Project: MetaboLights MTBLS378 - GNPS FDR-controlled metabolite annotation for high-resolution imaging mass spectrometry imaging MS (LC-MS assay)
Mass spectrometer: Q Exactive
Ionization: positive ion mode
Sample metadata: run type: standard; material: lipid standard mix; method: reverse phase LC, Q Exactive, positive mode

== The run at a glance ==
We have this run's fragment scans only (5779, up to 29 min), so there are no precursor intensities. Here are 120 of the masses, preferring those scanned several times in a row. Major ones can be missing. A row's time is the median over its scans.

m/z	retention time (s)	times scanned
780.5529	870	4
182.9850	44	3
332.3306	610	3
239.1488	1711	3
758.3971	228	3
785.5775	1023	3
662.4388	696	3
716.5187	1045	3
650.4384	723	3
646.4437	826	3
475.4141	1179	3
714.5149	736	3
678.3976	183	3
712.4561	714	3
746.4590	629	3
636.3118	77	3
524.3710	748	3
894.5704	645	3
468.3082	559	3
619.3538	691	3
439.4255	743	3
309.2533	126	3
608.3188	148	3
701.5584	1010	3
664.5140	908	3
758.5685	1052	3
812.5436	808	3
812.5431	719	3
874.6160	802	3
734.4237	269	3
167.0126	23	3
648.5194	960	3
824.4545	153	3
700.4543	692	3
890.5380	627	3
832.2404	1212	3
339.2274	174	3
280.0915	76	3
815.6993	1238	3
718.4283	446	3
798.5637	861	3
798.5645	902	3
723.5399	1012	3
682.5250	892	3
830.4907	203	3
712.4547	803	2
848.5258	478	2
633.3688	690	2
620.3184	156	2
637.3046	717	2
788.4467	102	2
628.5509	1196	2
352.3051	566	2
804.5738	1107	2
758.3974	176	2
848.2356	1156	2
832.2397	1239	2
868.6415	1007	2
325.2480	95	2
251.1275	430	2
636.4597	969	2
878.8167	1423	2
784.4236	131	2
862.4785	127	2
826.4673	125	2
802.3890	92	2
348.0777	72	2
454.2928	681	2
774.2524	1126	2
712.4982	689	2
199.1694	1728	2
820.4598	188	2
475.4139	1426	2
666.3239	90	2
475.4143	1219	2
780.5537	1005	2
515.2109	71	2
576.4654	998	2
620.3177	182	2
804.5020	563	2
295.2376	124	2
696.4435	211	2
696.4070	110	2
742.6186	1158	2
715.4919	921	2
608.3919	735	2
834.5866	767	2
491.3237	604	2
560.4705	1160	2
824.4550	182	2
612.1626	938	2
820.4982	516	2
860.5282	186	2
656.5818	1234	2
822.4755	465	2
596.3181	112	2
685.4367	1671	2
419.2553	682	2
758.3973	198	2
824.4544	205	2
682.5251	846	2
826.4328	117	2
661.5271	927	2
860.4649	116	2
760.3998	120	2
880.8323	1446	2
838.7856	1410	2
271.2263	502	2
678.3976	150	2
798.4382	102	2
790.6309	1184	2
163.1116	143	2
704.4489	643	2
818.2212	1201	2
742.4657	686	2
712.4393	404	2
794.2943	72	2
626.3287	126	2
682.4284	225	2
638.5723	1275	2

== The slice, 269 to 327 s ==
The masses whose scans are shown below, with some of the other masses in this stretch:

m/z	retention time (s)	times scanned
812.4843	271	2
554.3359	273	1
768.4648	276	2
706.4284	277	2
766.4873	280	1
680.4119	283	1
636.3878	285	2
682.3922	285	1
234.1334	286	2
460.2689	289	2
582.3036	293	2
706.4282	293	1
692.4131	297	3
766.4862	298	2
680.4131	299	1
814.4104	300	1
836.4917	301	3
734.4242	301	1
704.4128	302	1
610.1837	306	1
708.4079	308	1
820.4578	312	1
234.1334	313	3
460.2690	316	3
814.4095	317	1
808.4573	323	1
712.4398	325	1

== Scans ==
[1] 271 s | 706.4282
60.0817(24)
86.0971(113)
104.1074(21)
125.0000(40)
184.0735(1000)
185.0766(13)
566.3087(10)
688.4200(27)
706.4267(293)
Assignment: Best ion formula, uncertain: C35H65NO11P+.
Annotated peaks:
  706.4267: C35H65NO11P+ (precursor)
  86.0971: C5H12N+

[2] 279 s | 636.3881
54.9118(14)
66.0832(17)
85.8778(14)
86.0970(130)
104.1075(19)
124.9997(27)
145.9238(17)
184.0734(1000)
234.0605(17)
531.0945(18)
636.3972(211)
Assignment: Best ion formula, uncertain: C31H59NO10P+.
Annotated peaks:
  636.3972: C31H59NO10P+ (precursor)
  86.0970: C5H12N+

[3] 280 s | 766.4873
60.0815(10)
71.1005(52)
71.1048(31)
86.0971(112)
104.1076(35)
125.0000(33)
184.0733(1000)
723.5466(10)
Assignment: Best ion formula, uncertain: C38H73NO12P+. (p = 0.66).
Candidates, with the chance of each:
  CCCCCCCCCCOC(=O)CCCC(=O)OCC(COP(=O)([O-])OCC[N+](C)(C)C)OC(=O)CCCC(=O)OCCCCCCCCCC as [M+H]+, p=0.17
  CCCCCCCOC(=O)CCCCCCC(=O)OCC(COP(=O)(O)OCC[N+](C)(C)C)OC(=O)CCCCCCC(=O)OCCCCCCC as [M]+, p=0.09
  other, p=0.74
Annotated peaks:
  86.0971: C5H12N+

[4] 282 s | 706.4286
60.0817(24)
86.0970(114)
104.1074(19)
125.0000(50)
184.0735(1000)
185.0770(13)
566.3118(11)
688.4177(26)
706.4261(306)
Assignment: Best ion formula, uncertain: C35H65NO11P+.
Annotated peaks:
  706.4261: C35H65NO11P+ (precursor)
  86.0970: C5H12N+

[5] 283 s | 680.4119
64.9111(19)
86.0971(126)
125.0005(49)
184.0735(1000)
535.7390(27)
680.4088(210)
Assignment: Best ion formula, uncertain: C33H63NO11P+. (p = 0.58).
Annotated peaks:
  680.4088: C33H63NO11P+ (precursor)
  86.0971: C5H12N+

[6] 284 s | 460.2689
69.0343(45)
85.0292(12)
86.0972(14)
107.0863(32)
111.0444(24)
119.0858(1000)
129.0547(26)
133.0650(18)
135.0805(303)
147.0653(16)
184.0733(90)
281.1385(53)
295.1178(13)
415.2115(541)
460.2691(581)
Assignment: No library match. Candidate ion formulas, none certain: C26H38NO6+ 0.90. If C26H38NO6+: fragment formulas: 415.2115 C24H31O6+, 281.1385 C15H21O5+, 135.0805 C9H11O+, 119.0858 C9H11+, 69.0343 C4H5O+.

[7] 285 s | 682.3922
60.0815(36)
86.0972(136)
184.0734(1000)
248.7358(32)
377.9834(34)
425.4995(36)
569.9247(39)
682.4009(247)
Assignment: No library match. Candidate ion formulas, none certain: C37H57NNaO9+ 0.36. Small ions: 86.0972 C5H12N+.

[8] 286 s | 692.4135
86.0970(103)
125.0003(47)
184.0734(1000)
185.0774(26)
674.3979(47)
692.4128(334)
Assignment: C34H63NO11P+; most likely C34H62NO11P as [M+H]+. No structure assigned. (p = 0.89). Class: Glycerophospholipids.
Annotated peaks:
  692.4128: C34H63NO11P+ (precursor)
  86.0970: C5H12N+

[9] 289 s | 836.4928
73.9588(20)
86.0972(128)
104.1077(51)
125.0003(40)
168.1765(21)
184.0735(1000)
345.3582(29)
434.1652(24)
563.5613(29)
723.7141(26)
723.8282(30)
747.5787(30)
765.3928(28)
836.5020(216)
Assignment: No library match. No confident formula. Small ions: 104.1077 C5H14NO+, 86.0972 C5H12N+.

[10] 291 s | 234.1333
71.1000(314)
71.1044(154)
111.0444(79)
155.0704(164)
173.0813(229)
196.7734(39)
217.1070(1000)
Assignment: [M+NH4]+ of C10H16O5; probably Lactone G (AA-DEG), O=C1CCCCC(=O)OCCOCCO1 or a near isomer. (p = 0.79).
Candidates for C10H16O5 [M+NH4]+, with the chance of each:
  Lactone G (AA-DEG), O=C1CCCCC(=O)OCCOCCO1, p=0.41
  other, p=0.59
Annotated peaks:
  217.1070: C10H17O5+ (loss of NH3)
  173.0813: C8H13O4+ (loss of C2H7NO)
  155.0704: C8H11O3+
  111.0444: C6H7O2+

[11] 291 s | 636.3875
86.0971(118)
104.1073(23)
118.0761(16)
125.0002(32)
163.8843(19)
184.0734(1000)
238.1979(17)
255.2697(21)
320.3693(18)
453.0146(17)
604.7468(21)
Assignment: Best ion formula, uncertain: C31H59NO10P+.
Annotated peaks:
  86.0971: C5H12N+

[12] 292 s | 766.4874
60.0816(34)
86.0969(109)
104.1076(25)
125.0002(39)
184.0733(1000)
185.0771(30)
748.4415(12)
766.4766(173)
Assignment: Best ion formula, uncertain: C38H73NO12P+. (p = 0.66).
Candidates, with the chance of each:
  CCCCCCCCCCOC(=O)CCCC(=O)OCC(COP(=O)([O-])OCC[N+](C)(C)C)OC(=O)CCCC(=O)OCCCCCCCCCC as [M+H]+, p=0.17
  CCCCCCCOC(=O)CCCCCCC(=O)OCC(COP(=O)(O)OCC[N+](C)(C)C)OC(=O)CCCCCCC(=O)OCCCCCCC as [M]+, p=0.09
  other, p=0.74
Annotated peaks:
  86.0969: C5H12N+

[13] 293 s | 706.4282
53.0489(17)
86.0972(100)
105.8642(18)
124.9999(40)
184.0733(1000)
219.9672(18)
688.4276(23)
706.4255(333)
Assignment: Best ion formula, uncertain: C35H65NO11P+.
Annotated peaks:
  706.4255: C35H65NO11P+ (precursor)
  86.0972: C5H12N+

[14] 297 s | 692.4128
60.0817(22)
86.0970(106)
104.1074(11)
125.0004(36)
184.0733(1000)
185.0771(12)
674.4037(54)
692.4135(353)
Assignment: C34H63NO11P+; most likely C34H62NO11P as [M+H]+. No structure assigned. (p = 0.89). Class: Glycerophospholipids.
Annotated peaks:
  692.4135: C34H63NO11P+ (precursor)
  674.4037: C34H61NO10P+ (loss of H2O)
  86.0970: C5H12N+

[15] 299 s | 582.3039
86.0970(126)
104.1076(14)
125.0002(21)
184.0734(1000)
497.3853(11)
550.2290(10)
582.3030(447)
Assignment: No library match. Candidate ion formulas, none certain: C26H49NO11P+ 0.39; C31H45NNaO8+ 0.13. Small ions: 86.0970 C5H12N+.

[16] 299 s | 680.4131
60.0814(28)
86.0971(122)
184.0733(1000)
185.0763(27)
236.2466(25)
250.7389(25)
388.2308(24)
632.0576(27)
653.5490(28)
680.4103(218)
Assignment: Best ion formula, uncertain: C33H63NO11P+. (p = 0.58).
Annotated peaks:
  680.4103: C33H63NO11P+ (precursor)
  86.0971: C5H12N+

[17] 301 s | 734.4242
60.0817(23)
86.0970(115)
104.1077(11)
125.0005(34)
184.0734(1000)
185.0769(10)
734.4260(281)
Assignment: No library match. Candidate ion formulas, none certain: C36H65NO12P+ 0.42. Small ions: 86.0970 C5H12N+.

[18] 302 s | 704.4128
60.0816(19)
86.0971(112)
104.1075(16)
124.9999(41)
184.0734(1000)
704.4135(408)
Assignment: Best ion formula, uncertain: C35H63NO11P+.
Annotated peaks:
  704.4135: C35H63NO11P+ (precursor)
  86.0971: C5H12N+

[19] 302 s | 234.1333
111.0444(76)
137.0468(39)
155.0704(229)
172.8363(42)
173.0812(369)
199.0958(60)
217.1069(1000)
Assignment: The ion is C10H20NO5+.

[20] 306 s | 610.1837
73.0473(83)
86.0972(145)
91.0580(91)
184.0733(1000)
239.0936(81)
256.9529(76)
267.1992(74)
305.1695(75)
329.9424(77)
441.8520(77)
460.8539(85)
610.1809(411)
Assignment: Likely siloxane background ion. This scan alone may not settle the call. (p = 0.93)

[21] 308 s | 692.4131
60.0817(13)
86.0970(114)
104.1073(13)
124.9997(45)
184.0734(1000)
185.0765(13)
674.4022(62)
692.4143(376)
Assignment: C34H63NO11P+; most likely C34H62NO11P as [M+H]+. No structure assigned. (p = 0.89). Class: Glycerophospholipids.
Annotated peaks:
  692.4143: C34H63NO11P+ (precursor)
  86.0970: C5H12N+

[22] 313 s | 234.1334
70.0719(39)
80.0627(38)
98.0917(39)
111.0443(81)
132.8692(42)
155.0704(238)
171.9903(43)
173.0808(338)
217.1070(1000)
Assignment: [M+NH4]+ of C10H16O5; probably Lactone G (AA-DEG), O=C1CCCCC(=O)OCCOCCO1 or a near isomer. (p = 0.81).
Candidates for C10H16O5 [M+NH4]+, with the chance of each:
  Lactone G (AA-DEG), O=C1CCCCC(=O)OCCOCCO1, p=0.42
  other, p=0.58
Annotated peaks:
  217.1070: C10H17O5+ (loss of NH3)
  173.0808: C8H13O4+ (loss of C2H7NO)
  155.0704: C8H11O3+
  111.0443: C6H7O2+

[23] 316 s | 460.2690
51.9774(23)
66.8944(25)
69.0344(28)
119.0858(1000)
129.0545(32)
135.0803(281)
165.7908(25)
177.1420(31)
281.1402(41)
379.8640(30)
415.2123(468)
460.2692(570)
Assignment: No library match. No confident formula. Mass differences fit C2H7N to 415.2123. Small ions: 119.0858 C9H11+.

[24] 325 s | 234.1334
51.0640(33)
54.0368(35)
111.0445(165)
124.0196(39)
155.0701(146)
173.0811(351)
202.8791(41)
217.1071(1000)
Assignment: [M+NH4]+ of C10H16O5; probably Lactone G (AA-DEG), O=C1CCCCC(=O)OCCOCCO1 or a near isomer. (p = 0.82).
Candidates for C10H16O5 [M+NH4]+, with the chance of each:
  Lactone G (AA-DEG), O=C1CCCCC(=O)OCCOCCO1, p=0.42
  other, p=0.58
Annotated peaks:
  217.1071: C10H17O5+ (loss of NH3)
  173.0811: C8H13O4+ (loss of C2H7NO)
  155.0701: C8H11O3+
  111.0445: C6H7O2+

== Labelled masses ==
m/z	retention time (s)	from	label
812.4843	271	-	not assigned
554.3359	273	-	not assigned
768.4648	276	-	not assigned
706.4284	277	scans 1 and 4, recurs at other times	tentatively C35H65NO11P+ (perhaps background, or a peak's tail)
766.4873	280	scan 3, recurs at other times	tentatively C38H73NO12P+ (perhaps background, or a peak's tail)
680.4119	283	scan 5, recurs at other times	tentatively C33H63NO11P+ (perhaps background, or a peak's tail)
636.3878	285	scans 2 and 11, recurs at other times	tentatively C31H59NO10P+ (perhaps background, or a peak's tail)
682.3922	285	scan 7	not assigned
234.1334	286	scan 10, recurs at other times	likely Lactone G (AA-DEG) or an isomer, C10H16O5 [M+NH4]+, usually a lab contaminant (perhaps background, or a peak's tail)
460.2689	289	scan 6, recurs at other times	not assigned (perhaps background, or a peak's tail)
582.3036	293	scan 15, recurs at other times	not assigned (perhaps background, or a peak's tail)
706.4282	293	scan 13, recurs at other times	tentatively C35H65NO11P+ (perhaps background, or a peak's tail)
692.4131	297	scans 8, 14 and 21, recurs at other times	probably C34H62NO11P [M+H]+ (perhaps background, or a peak's tail)
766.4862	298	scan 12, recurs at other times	tentatively C38H73NO12P+ (perhaps background, or a peak's tail)
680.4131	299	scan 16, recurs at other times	tentatively C33H63NO11P+ (perhaps background, or a peak's tail)
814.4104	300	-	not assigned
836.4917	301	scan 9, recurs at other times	not assigned (perhaps background, or a peak's tail)
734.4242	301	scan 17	not assigned
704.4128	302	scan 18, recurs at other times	tentatively C35H63NO11P+ (perhaps background, or a peak's tail)
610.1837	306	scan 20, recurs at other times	probably a siloxane background ion (perhaps background, or a peak's tail)
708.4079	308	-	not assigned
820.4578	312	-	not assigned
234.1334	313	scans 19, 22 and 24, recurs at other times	likely Lactone G (AA-DEG) or an isomer, C10H16O5 [M+NH4]+, usually a lab contaminant (perhaps background, or a peak's tail)
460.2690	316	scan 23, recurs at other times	not assigned (perhaps background, or a peak's tail)
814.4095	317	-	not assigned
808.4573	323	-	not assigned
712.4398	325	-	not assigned